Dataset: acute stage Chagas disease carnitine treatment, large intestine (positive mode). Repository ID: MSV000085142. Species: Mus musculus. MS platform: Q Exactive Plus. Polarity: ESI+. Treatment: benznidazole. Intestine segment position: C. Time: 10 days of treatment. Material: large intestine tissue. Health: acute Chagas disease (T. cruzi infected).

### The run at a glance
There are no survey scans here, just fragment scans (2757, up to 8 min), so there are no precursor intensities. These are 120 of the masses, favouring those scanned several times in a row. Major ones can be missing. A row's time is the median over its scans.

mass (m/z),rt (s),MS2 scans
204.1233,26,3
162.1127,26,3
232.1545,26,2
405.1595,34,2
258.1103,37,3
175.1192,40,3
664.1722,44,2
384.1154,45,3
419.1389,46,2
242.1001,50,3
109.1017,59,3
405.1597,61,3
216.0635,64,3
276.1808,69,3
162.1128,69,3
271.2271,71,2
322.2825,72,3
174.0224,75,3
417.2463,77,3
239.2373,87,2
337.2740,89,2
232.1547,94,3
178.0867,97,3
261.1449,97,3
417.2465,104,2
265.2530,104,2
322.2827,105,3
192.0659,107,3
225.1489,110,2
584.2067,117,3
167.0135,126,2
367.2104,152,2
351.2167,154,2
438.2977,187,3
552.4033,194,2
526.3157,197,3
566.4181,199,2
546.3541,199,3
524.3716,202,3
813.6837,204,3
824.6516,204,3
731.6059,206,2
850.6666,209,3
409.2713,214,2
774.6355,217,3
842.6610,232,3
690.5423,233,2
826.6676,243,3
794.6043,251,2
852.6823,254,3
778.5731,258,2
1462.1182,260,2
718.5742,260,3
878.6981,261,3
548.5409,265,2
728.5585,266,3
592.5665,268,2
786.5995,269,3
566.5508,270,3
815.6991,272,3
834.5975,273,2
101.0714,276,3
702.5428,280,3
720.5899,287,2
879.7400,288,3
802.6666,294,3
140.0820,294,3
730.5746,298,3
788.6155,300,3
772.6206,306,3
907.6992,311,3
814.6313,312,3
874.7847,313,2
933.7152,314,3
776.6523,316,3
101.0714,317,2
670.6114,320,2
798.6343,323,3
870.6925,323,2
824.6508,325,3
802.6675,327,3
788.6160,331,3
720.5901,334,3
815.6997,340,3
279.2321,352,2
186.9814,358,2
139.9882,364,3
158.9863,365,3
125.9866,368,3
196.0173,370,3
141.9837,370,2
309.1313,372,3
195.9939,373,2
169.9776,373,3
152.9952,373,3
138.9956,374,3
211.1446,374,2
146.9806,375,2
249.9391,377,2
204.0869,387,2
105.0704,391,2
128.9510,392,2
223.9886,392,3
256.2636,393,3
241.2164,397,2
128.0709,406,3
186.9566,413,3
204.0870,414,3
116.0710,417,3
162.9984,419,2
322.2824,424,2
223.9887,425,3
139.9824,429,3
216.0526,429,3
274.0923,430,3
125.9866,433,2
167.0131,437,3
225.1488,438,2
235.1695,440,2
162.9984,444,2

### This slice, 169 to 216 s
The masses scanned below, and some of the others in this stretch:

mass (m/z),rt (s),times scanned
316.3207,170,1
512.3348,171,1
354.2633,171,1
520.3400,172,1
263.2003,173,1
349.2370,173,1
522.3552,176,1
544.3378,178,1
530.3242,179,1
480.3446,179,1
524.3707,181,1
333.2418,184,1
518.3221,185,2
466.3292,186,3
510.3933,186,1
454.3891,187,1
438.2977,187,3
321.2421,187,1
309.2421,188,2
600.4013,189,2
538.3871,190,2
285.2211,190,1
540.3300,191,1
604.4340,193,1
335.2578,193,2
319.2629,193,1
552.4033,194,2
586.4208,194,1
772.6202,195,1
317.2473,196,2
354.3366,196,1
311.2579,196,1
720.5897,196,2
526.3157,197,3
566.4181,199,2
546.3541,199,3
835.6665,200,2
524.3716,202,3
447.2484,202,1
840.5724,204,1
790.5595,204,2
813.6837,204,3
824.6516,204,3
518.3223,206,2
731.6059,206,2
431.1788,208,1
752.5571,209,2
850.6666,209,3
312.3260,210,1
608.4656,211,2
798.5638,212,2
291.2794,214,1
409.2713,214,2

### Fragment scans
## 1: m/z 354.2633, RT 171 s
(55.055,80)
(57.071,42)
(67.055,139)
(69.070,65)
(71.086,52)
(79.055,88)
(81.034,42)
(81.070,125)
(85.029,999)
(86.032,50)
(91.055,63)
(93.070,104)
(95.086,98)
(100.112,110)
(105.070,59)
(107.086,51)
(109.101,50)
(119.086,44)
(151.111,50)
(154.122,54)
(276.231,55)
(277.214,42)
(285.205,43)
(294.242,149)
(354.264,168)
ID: Ion formula C20H36NO4+; adduct and structure open. (p = 0.96)

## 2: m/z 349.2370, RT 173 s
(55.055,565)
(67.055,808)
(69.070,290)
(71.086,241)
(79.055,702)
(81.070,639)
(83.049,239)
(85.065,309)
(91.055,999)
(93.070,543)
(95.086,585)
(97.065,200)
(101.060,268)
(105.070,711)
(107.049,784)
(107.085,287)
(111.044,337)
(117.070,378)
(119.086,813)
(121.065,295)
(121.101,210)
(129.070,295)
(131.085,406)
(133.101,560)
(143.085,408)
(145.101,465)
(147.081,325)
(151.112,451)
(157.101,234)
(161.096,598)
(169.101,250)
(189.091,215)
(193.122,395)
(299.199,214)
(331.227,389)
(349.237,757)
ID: Ion formula C21H33O4+; adduct and structure open. (p = 0.99)

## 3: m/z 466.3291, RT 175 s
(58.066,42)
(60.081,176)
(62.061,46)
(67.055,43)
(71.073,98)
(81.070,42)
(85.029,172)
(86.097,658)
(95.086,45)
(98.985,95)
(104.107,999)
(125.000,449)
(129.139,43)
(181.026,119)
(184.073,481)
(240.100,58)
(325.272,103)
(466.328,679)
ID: [M+H]+ of LPC O-15:1, C23H48NO6P. (p = 0.97)

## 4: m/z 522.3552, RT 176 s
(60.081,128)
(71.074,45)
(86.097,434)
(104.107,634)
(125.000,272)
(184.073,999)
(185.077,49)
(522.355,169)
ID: lysophosphatidylcholine; LPC 18:1; C26H52NO7P; [M+H]+.

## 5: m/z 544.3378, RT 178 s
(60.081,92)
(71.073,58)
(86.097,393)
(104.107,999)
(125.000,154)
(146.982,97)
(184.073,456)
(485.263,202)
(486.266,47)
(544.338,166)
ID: Comes out with scan 4, and together they fit one molecule, C26H52NO7P, as [M+H]+ there and [M+Na]+ here. So this ion is probably C26H52NNaO7P+.

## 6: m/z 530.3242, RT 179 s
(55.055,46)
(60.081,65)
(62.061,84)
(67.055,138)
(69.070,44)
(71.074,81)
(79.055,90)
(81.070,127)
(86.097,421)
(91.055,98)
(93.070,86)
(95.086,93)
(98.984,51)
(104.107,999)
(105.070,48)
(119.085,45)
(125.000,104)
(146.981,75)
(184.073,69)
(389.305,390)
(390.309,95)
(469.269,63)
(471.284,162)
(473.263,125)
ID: Ion formula C27H49NO7P+; adduct and structure open. (p = 0.97) Class: Glycerophospholipids.

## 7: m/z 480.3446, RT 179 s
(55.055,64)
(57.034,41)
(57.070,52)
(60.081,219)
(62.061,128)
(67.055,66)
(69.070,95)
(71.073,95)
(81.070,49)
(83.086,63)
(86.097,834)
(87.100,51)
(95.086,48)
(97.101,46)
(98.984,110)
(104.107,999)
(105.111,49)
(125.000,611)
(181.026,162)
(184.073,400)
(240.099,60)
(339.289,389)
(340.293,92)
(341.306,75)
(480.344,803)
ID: Ion formula C24H51NO6P+; adduct and structure open. (p = 1.00) Class: Glycerophospholipids.

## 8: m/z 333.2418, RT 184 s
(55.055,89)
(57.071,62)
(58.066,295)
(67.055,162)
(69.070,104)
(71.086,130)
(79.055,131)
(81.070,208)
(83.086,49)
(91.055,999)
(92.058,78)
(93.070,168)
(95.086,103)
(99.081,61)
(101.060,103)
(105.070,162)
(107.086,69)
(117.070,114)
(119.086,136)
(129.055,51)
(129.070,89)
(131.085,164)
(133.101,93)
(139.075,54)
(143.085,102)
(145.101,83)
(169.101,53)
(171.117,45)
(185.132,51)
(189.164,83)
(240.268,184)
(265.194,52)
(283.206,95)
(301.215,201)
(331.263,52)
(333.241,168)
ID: Ion formula C21H33O3+; adduct and structure open. (p = 1.00)

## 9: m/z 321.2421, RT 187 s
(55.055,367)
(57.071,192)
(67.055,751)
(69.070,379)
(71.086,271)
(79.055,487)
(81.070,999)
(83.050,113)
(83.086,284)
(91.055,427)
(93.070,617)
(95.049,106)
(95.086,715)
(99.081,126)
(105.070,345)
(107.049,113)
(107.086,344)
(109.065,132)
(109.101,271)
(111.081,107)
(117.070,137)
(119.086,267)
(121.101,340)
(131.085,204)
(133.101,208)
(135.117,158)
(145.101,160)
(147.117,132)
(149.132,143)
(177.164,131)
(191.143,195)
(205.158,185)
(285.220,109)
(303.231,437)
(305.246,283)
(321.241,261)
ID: Ion formula C20H33O3+; adduct and structure open. (p = 1.00)

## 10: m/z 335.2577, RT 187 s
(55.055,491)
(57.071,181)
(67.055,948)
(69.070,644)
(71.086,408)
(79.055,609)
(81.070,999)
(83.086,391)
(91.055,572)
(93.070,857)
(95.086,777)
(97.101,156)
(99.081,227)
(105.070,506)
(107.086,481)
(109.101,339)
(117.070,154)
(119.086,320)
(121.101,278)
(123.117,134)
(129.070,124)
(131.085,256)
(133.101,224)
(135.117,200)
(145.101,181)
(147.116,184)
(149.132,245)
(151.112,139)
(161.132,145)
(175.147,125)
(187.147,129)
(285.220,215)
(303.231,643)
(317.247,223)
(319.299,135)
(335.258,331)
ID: Ion formula C21H35O3+; adduct and structure open. (p = 1.00)

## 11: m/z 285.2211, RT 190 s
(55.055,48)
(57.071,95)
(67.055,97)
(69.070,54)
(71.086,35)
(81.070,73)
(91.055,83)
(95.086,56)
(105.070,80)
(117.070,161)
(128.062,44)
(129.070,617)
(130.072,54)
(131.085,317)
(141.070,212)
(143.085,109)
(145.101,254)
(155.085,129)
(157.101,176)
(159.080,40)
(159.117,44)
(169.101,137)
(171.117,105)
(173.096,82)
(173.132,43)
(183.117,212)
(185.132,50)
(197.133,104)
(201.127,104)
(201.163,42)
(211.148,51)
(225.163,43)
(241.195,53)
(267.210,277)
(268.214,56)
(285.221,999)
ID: Ion formula C20H29O+; adduct and structure open. (p = 1.00)

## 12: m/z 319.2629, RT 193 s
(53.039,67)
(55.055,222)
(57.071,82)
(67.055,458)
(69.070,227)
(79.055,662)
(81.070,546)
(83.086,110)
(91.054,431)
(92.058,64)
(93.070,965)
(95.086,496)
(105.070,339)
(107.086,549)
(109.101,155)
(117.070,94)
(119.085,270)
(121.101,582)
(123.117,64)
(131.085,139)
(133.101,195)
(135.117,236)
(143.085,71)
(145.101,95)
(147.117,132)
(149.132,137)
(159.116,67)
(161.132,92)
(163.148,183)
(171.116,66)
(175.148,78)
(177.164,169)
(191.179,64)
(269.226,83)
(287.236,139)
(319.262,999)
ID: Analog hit: FA 20:3;O | [M+H-H2O]+ | delta +14.0157 | +CH2. That gives C21H35O2+. Probably one more CH2 (methylated form or homolog); the site is not known.

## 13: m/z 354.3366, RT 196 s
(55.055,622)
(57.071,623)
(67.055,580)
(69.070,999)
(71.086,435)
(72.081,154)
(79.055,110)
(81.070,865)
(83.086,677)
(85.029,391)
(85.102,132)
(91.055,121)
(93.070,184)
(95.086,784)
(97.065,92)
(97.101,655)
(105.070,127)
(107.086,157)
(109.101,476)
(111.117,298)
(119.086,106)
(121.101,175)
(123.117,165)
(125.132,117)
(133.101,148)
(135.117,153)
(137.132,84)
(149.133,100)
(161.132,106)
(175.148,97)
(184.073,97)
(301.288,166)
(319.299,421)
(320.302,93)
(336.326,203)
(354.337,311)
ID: Ion formula C22H44NO2+; adduct and structure open. (p = 1.00)

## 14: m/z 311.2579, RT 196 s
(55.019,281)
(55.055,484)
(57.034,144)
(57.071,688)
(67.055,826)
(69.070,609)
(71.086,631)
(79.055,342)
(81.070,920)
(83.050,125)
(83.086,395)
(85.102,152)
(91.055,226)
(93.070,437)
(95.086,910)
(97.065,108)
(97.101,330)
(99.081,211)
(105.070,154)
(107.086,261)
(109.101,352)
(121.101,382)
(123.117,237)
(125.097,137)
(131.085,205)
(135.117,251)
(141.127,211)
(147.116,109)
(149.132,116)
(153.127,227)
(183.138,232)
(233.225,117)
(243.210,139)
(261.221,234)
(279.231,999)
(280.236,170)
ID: Ion formula C19H35O3+; adduct and structure open. (p = 1.00) Class: Fatty Acyls.

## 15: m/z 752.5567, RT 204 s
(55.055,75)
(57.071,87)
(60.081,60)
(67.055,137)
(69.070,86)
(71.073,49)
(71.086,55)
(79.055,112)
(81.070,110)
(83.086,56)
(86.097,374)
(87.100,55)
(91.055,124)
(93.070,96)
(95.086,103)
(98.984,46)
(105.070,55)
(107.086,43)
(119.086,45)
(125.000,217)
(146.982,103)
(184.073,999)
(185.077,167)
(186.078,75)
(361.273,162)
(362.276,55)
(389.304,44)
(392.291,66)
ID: Best ion formula, uncertain: C43H79NO7P+.

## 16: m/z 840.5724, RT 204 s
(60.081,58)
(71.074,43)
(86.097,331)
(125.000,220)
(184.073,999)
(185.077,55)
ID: Best ion formula, uncertain: C46H83NO10P+. This ion alone may not settle the call. (p = 0.53)

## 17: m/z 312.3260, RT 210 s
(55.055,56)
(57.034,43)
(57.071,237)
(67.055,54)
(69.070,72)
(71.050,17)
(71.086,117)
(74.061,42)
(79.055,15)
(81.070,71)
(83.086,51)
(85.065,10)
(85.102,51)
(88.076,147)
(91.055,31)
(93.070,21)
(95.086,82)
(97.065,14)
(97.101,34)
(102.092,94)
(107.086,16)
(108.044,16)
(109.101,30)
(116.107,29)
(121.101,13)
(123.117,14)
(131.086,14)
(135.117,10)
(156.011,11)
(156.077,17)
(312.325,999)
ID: Ion formula C20H42NO+; adduct and structure open. (p = 1.00) Class: Fatty Acyls. Possibly formed in the source.

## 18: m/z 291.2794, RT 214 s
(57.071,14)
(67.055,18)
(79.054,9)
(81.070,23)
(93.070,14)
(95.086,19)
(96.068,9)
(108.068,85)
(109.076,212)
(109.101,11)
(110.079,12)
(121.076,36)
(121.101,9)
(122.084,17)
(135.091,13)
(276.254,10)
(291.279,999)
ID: Ion formula C19H35N2+; adduct and structure open. (p = 0.99)

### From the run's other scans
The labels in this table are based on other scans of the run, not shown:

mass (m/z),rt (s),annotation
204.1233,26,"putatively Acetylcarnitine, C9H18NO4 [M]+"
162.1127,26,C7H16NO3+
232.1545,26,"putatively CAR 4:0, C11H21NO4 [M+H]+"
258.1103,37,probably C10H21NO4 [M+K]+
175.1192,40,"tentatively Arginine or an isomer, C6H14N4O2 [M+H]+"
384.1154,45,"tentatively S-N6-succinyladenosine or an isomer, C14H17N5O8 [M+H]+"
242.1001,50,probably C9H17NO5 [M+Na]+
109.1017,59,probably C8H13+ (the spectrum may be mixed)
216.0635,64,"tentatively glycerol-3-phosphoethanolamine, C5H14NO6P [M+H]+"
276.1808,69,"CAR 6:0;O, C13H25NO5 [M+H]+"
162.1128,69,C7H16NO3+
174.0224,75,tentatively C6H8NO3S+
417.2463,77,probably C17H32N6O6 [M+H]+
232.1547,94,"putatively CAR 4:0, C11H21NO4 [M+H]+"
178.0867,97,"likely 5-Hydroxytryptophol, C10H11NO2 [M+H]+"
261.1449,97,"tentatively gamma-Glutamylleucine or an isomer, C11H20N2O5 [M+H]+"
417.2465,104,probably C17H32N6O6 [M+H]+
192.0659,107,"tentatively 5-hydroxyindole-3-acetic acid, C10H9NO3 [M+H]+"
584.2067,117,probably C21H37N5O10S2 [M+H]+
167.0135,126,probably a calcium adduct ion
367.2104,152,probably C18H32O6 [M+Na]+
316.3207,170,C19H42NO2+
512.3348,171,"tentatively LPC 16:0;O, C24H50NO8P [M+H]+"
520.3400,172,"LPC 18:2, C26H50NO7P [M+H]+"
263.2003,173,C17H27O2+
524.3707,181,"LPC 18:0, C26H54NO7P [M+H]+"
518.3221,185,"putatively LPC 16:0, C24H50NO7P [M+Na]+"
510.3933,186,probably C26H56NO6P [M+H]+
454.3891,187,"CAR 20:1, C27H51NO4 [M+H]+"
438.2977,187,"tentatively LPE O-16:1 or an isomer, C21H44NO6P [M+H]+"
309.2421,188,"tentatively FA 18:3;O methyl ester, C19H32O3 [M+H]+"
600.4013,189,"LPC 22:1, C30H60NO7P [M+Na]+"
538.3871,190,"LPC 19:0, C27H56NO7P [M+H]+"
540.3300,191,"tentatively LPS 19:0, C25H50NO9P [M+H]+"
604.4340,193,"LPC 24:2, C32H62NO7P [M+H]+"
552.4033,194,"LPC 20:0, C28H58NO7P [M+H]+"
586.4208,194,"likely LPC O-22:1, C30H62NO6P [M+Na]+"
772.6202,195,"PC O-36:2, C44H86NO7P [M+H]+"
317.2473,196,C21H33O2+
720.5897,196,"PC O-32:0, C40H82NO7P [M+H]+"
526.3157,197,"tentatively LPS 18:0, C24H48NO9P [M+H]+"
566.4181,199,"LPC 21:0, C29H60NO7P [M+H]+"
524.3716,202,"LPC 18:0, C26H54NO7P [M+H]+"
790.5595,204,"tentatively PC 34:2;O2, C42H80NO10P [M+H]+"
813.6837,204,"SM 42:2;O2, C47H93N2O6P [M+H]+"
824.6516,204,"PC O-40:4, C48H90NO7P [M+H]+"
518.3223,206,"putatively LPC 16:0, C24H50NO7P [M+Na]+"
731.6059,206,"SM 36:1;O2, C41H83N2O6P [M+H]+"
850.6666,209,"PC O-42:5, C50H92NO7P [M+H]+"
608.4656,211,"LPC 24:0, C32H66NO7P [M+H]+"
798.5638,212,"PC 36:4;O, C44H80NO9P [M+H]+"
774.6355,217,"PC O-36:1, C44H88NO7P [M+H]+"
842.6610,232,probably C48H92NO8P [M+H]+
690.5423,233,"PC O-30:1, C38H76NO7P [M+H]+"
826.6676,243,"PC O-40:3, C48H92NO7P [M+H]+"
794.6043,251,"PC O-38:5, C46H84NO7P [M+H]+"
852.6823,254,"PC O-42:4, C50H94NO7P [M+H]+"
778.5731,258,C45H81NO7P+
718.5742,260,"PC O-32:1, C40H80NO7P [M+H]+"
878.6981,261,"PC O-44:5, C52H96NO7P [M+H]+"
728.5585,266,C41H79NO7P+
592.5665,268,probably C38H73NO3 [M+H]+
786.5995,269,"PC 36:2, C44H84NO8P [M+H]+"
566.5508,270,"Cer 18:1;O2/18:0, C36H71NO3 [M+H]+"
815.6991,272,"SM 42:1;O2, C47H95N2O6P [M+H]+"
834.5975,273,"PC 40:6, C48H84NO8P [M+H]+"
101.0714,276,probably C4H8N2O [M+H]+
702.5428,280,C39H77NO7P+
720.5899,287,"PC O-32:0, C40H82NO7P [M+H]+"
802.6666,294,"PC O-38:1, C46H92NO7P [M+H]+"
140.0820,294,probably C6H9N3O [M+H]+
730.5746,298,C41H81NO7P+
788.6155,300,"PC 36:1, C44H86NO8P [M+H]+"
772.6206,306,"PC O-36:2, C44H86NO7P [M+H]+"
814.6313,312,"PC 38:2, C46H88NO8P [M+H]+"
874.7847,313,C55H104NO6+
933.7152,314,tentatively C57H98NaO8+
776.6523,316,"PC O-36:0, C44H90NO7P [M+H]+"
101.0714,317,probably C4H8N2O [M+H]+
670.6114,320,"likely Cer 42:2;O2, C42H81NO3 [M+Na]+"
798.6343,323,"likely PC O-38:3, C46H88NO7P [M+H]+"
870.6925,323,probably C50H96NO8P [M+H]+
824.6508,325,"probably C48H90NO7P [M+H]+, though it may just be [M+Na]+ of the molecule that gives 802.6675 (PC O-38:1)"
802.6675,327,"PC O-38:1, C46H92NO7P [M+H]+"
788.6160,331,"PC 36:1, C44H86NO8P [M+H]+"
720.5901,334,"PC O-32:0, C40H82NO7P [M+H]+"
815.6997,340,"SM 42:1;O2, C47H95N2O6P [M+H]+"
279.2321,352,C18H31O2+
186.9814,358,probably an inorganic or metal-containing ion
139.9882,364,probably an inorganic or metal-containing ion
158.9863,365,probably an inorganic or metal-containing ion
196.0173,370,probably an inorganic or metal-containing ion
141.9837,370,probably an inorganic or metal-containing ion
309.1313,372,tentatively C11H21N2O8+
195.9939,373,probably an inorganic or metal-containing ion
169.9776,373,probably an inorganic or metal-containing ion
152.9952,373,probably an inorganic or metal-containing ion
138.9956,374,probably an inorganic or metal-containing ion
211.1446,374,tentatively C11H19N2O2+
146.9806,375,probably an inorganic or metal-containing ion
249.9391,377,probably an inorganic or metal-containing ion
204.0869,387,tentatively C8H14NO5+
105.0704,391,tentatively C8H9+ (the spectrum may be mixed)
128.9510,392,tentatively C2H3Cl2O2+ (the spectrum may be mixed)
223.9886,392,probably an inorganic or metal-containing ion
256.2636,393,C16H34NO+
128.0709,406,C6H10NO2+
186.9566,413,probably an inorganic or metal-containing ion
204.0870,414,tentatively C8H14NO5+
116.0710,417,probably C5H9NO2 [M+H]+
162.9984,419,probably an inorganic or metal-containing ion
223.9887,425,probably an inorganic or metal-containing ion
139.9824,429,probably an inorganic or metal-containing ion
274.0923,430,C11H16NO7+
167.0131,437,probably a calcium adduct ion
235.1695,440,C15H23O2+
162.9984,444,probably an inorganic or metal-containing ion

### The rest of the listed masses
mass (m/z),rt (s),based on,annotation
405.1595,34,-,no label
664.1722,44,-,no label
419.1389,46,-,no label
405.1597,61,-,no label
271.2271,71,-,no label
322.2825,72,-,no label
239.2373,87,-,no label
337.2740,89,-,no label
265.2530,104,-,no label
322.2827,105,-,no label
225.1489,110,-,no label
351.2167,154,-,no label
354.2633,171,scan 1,C20H36NO4+
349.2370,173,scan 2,C21H33O4+
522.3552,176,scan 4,"LPC 18:1, C26H52NO7P [M+H]+"
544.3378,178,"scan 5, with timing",probably [M+Na]+ of the molecule that gives 522.3552 (LPC 18:1)
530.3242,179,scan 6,C27H49NO7P+
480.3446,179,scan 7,C24H51NO6P+
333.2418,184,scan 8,C21H33O3+
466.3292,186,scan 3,"LPC O-15:1, C23H48NO6P [M+H]+"
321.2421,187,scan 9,C20H33O3+
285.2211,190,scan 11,C20H29O+
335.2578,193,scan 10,C21H35O3+
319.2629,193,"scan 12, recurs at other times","C21H35O2+ (perhaps background, or a peak's tail)"
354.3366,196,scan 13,C22H44NO2+
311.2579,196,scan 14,C19H35O3+
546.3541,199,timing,probably [M+Na]+ of the molecule that gives 524.3716 (LPC 18:0)
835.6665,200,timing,probably [M+Na]+ of the molecule that gives 813.6837 (SM 42:2;O2)
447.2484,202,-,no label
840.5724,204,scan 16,tentatively C46H83NO10P+
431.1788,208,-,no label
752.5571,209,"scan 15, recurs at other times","tentatively C43H79NO7P+ (perhaps background, or a peak's tail)"
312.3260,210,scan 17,C20H42NO+
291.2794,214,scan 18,C19H35N2+
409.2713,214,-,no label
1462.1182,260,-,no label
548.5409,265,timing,probably [M+H-H2O]+ of the molecule that gives 566.5508 (Cer 18:1;O2/18:0)
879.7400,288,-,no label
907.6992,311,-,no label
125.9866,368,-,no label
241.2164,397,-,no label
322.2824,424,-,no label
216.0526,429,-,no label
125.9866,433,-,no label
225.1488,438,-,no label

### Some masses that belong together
- At 176 s, 2 masses probably come from one molecule, LPC 18:1 (C26H52NO7P): 522.3552 [M+H]+ and 544.3378 [M+Na]+.
- At 202 s, 2 masses probably come from one molecule, LPC 18:0 (C26H54NO7P): 524.3716 [M+H]+ and 546.3541 [M+Na]+.
- At 204 s, 2 masses probably come from one molecule, SM 42:2;O2 (C47H93N2O6P): 813.6837 [M+H]+ and 835.6665 [M+Na]+.
- At 270 s, 2 masses probably come from one molecule, Cer 18:1;O2/18:0 (C36H71NO3): 566.5508 [M+H]+ and 548.5409 [M+H-H2O]+.